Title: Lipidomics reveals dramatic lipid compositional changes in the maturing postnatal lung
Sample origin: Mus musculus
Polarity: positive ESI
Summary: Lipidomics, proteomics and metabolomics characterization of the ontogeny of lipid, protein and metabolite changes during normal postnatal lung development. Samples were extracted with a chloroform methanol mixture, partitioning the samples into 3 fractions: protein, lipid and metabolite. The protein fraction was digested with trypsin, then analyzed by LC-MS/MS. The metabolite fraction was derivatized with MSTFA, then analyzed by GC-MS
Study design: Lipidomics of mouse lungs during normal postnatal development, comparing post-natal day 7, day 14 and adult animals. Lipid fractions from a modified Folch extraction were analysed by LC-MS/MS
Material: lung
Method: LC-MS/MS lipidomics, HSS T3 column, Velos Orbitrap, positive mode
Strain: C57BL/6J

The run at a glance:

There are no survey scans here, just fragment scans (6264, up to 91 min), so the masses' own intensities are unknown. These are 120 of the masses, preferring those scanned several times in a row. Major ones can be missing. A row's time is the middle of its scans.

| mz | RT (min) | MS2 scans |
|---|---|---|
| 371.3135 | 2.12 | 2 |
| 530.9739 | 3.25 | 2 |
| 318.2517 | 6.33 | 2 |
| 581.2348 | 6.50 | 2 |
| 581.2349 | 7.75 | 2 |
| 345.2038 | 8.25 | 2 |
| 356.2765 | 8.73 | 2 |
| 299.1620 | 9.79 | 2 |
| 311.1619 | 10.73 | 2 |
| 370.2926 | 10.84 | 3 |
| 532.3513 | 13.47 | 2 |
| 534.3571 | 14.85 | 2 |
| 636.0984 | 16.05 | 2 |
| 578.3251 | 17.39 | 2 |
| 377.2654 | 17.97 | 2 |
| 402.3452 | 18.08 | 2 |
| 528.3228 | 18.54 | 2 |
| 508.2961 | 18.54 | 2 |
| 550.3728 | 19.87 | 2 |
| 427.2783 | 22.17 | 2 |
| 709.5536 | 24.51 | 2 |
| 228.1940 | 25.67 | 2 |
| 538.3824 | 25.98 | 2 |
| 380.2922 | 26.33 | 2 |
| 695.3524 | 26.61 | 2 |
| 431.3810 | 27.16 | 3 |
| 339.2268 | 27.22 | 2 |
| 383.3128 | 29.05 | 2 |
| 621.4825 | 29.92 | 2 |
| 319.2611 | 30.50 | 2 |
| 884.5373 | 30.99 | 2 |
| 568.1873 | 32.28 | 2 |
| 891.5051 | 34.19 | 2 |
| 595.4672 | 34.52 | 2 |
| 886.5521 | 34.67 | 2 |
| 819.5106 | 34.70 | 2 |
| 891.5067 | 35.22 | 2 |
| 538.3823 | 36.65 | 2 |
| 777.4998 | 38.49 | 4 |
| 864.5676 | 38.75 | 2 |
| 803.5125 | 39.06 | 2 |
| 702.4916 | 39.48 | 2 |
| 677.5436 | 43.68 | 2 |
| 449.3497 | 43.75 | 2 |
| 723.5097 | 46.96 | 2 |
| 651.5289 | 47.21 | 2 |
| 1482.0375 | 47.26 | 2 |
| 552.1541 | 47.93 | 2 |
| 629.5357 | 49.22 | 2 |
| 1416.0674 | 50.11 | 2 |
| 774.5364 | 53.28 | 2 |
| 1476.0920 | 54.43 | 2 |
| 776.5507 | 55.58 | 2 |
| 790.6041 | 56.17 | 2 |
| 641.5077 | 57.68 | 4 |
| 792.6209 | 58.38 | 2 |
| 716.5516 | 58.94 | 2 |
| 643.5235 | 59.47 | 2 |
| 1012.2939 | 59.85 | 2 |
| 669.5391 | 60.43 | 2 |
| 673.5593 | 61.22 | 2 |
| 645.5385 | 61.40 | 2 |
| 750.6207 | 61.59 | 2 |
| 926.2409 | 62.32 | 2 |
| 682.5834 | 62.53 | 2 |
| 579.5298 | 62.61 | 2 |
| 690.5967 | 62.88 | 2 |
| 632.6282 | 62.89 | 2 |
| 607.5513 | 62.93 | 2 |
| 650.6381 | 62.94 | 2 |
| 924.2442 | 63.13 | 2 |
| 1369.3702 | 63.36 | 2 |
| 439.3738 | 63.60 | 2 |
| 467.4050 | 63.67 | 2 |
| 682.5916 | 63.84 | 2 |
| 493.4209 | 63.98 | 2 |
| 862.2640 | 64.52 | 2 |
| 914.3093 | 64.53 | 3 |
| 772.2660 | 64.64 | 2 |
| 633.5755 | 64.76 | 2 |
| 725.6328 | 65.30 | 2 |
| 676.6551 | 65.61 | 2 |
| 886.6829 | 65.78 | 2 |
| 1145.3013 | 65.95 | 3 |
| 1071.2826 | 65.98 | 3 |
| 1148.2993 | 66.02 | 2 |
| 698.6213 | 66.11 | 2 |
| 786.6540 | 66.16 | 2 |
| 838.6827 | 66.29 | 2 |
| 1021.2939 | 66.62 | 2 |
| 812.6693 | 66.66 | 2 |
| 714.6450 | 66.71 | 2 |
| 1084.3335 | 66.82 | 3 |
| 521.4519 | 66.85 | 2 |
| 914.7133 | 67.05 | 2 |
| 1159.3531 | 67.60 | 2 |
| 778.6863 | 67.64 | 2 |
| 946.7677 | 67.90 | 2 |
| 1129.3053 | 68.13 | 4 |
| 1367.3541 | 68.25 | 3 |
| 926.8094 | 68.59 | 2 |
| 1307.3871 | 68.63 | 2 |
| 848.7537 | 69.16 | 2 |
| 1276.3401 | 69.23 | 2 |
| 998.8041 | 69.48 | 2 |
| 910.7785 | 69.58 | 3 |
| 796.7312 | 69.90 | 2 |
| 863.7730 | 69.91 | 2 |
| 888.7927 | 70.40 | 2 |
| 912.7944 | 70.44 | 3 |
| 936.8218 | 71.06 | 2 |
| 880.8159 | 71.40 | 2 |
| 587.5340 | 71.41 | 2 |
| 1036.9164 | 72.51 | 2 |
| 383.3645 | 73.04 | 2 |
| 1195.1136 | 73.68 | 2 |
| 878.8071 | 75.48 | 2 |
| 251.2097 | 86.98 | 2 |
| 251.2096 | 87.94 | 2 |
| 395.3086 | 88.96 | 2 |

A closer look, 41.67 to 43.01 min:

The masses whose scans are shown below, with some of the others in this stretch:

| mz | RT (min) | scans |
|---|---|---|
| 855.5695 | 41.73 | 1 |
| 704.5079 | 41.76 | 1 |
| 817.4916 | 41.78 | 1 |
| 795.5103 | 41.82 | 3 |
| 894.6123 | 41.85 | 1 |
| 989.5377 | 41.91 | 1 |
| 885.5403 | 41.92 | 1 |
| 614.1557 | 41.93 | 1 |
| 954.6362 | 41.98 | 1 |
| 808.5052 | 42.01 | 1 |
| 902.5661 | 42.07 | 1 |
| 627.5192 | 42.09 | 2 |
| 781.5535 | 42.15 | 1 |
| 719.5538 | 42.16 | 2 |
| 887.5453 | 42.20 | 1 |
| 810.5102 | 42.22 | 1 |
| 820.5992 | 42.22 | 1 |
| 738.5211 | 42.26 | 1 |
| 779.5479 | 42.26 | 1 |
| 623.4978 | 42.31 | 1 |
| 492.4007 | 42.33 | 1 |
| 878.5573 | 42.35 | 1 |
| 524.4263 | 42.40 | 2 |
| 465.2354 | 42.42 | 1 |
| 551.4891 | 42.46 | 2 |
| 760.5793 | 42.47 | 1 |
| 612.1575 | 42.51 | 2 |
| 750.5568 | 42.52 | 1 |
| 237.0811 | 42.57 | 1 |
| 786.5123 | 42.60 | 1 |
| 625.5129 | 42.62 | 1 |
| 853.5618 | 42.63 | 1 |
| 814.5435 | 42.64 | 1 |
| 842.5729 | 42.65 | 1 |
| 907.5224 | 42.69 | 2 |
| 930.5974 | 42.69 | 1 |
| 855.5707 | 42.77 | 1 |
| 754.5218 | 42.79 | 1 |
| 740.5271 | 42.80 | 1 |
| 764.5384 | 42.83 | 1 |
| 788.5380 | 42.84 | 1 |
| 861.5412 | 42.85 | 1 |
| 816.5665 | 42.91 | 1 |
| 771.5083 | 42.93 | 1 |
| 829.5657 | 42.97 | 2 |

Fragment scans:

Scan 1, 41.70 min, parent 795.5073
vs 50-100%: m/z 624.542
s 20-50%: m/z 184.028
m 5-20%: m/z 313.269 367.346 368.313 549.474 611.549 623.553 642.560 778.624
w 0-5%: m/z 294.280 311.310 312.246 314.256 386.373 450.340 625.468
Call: Tentative composition C44H76O10P+.

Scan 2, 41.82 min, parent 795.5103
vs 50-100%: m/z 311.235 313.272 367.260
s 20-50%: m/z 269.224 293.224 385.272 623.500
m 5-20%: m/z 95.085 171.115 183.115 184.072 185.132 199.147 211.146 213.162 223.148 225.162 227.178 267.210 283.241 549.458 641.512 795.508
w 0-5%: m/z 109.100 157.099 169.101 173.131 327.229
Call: Assigned ions: 313.272 C19H37O3+, 311.235 C22H31O+. Likely formula C44H77O11P ([M+H-H2O]+, ion C44H76O10P+). Estimated probability 0.94. Class: Glycerophospholipids.

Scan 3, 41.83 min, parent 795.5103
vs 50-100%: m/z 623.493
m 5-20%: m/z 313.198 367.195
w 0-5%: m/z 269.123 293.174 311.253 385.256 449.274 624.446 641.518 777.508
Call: Peaks explained: 313.198 C17H29O5+, 293.174 C17H25O4+. Likely formula C44H75O10P ([M+H]+, ion C44H76O10P+). Estimated probability 0.80. Class: Glycerophospholipids.

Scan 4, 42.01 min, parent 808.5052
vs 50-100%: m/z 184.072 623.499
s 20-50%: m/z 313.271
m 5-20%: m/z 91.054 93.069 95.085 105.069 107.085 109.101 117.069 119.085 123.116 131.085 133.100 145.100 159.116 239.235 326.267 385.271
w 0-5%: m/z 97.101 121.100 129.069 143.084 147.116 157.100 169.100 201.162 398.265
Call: Assigned product ions: 313.271 C19H37O3+, 95.085 C7H11+. [M+H]+ of PS 38:6, C44H74NO10P (rule-based lipid annotation).

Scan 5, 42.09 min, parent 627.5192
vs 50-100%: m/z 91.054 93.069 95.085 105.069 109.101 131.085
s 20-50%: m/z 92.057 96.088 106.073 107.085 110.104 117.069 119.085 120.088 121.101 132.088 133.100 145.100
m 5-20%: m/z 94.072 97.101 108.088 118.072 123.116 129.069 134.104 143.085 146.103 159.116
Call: Low-mass fragments fit 109.101 C8H13+, 105.069 C8H9+, 95.085 C7H11+, 93.069 C7H9+, 91.054 C7H7+. Commonly read as 91.054 (benzyl or tropylium), though other structures fit.

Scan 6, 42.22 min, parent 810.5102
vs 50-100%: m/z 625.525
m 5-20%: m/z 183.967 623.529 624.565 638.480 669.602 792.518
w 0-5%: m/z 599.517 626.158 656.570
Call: Tentatively the lipid PS 38:6 (C44H74NO10P, [M+H]+). The selected precursor is its M+2 isotope peak. Estimated probability 0.50.

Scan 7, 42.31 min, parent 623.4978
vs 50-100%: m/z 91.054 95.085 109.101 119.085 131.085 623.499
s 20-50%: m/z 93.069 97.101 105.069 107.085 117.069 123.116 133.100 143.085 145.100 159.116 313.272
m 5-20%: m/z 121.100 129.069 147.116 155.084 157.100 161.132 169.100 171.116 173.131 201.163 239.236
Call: Assigned product ions: 95.085 C7H11+, 91.054 C7H7+. Likely formula C41H68O5 ([M+H-H2O]+, ion C41H67O4+). Estimated probability 0.96. Class: Glycerolipids.

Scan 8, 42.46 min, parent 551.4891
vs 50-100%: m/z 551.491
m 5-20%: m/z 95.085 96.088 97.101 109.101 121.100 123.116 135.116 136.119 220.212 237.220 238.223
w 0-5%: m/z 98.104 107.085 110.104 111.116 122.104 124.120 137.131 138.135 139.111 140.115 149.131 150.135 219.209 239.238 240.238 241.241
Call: Formula candidates: C37H63N2O+, score 0.08. Low-mass fragments fit 135.116 C10H15+, 123.116 C9H15+, 121.100 C9H13+, 109.101 C8H13+, 95.085 C7H11+.

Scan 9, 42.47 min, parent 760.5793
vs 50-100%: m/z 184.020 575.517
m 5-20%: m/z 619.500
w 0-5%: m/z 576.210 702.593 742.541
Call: Fragment formulas: 619.500 C35H72O6P+, 575.517 C41H67O+. Tentative composition C42H83NO8P+. Estimated probability 0.87. Class: Glycerophospholipids.

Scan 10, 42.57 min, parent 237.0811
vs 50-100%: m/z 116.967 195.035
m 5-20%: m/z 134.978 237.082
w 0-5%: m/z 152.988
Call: Reads as inorganic or metal-containing ion. Estimated probability 0.93.

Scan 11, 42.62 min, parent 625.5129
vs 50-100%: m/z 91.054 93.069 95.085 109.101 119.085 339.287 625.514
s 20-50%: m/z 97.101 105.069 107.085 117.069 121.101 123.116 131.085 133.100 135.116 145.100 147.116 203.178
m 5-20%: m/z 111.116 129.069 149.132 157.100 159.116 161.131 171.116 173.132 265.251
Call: Peaks explained: 339.287 C21H39O3+, 119.085 C9H11+, 95.085 C7H11+, 91.054 C7H7+. Likely formula C41H70O5 ([M+H-H2O]+, ion C41H69O4+). Estimated probability 0.98. Class: Glycerolipids.

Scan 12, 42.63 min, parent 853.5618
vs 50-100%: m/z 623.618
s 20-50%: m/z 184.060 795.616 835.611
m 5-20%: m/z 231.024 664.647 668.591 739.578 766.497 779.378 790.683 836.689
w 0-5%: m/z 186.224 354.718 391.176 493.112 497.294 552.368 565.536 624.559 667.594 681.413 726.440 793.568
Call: Tentative composition C46H82N2O10P+. Another ion of the same compound would help confirm this.

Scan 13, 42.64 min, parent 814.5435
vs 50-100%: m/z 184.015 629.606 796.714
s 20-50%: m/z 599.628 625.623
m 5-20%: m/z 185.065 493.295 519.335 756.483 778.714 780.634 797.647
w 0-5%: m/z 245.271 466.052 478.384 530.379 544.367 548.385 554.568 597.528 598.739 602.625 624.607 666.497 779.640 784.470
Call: Tentative composition C44H79NO10P+. The selected precursor is its M+2 isotope peak.

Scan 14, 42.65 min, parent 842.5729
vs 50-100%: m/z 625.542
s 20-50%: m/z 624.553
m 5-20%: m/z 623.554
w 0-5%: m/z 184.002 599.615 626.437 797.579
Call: Tentative composition C46H83NO10P+. The selected precursor is its M+2 isotope peak. Estimated probability 0.52.

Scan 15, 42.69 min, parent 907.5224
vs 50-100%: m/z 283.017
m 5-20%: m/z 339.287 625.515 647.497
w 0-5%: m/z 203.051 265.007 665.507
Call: Fragment formulas: 339.287 C21H39O3+, 283.017 C6H13NaO9P+. Likely formula C47H81O13P ([M+Na]+, ion C47H81NaO13P+). Estimated probability 0.98. Class: Glycerophospholipids.

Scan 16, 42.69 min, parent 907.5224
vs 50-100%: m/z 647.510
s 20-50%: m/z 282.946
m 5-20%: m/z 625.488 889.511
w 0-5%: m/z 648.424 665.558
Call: Likely formula C47H81O13P ([M+Na]+, ion C47H81NaO13P+). Estimated probability 0.91. Class: Glycerophospholipids. A better scan would help confirm this.

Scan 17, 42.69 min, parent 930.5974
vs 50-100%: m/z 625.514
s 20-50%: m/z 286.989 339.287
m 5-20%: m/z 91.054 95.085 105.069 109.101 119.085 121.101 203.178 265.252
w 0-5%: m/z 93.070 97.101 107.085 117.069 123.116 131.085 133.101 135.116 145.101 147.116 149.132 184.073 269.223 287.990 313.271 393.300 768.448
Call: Peaks explained: 339.287 C21H39O3+, 95.085 C7H11+. Tentatively the lipid PI 40:5 (C49H85O13P, [M+NH4]+). Estimated probability 0.52.

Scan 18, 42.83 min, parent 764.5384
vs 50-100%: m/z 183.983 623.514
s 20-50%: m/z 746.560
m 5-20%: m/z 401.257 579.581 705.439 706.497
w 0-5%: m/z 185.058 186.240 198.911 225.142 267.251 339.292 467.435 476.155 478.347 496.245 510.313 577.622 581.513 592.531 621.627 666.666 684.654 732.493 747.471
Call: Fragments: 706.497 C37H73NO9P+, 623.514 C38H72O4P+, 185.058 C12H9O2+. Tentative composition C40H79NO10P+. Some main peaks are unassigned, so the spectrum may be mixed.

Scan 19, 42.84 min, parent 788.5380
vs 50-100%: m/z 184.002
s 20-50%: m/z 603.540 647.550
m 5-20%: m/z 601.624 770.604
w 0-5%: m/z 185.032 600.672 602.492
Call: Fragment formulas: 647.550 C41H76O3P+, 602.492 C41H64NO2+. Likely formula C42H78NO10P ([M+H]+, ion C42H79NO10P+). Estimated probability 0.76. Class: Glycerophospholipids.

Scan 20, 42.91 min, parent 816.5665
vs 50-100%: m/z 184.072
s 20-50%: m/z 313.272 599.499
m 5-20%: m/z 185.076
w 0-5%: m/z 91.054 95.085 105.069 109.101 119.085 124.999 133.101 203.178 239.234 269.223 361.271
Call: Likely the lipid PS 38:2 (C44H82NO10P, [M+H]+). A better scan would help confirm this. Estimated probability 0.79.

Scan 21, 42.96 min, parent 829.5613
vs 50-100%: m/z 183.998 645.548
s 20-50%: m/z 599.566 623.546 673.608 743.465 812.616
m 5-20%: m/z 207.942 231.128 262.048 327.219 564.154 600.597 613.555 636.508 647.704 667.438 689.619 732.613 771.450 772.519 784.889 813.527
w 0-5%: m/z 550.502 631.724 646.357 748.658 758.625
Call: Tentative composition C44H82N2O10P+. A better scan would help confirm this.

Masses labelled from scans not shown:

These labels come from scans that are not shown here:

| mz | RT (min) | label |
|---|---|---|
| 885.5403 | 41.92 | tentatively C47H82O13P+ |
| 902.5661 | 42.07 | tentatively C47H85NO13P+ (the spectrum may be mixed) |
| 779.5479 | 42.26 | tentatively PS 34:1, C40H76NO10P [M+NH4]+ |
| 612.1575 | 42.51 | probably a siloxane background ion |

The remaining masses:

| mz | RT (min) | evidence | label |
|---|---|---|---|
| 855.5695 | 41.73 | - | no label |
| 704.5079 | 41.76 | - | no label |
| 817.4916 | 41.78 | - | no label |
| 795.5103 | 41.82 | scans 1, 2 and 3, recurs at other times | probably C44H77O11P [M+H-H2O]+ (perhaps background, or a peak's tail) |
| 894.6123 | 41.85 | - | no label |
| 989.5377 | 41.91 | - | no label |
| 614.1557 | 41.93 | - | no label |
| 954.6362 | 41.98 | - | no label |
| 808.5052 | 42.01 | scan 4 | PS 38:6, C44H74NO10P [M+H]+ |
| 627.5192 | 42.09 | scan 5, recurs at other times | no label (perhaps background, or a peak's tail) |
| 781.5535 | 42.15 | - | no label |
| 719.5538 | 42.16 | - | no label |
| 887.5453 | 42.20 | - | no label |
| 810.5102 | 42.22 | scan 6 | perhaps an isotope peak of C44H75NO10P+ |
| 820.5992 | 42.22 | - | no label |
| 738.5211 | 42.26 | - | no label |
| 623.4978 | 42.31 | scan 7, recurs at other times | probably C41H68O5 [M+H-H2O]+ (perhaps background, or a peak's tail) |
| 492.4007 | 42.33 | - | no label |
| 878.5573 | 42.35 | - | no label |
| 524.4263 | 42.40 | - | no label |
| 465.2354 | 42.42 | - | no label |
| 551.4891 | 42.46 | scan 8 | no label |
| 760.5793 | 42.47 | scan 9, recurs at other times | tentatively C42H83NO8P+ (perhaps background, or a peak's tail) |
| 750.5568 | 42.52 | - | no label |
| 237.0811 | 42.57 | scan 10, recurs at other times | probably an inorganic or metal-containing ion (perhaps background, or a peak's tail) |
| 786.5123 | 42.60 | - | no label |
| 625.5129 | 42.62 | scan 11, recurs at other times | probably C41H70O5 [M+H-H2O]+ (perhaps background, or a peak's tail) |
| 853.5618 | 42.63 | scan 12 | tentatively C46H82N2O10P+ |
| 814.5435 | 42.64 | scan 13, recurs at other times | perhaps an isotope peak of C44H79NO10P+ (perhaps background, or a peak's tail) |
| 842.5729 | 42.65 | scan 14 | perhaps an isotope peak of C46H83NO10P+ |
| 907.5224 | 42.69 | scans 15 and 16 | probably C47H81O13P [M+Na]+ |
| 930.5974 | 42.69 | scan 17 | tentatively PI 40:5, C49H85O13P [M+NH4]+ |
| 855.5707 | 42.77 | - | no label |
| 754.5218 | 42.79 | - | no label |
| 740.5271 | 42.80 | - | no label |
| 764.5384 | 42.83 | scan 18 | tentatively C40H79NO10P+ (the spectrum may be mixed) |
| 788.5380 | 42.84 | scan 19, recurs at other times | probably C42H78NO10P [M+H]+ (perhaps background, or a peak's tail) |
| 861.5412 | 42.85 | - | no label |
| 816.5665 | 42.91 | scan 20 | likely PS 38:2, C44H82NO10P [M+H]+ |
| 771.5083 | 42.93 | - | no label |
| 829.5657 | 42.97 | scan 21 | tentatively C44H82N2O10P+ |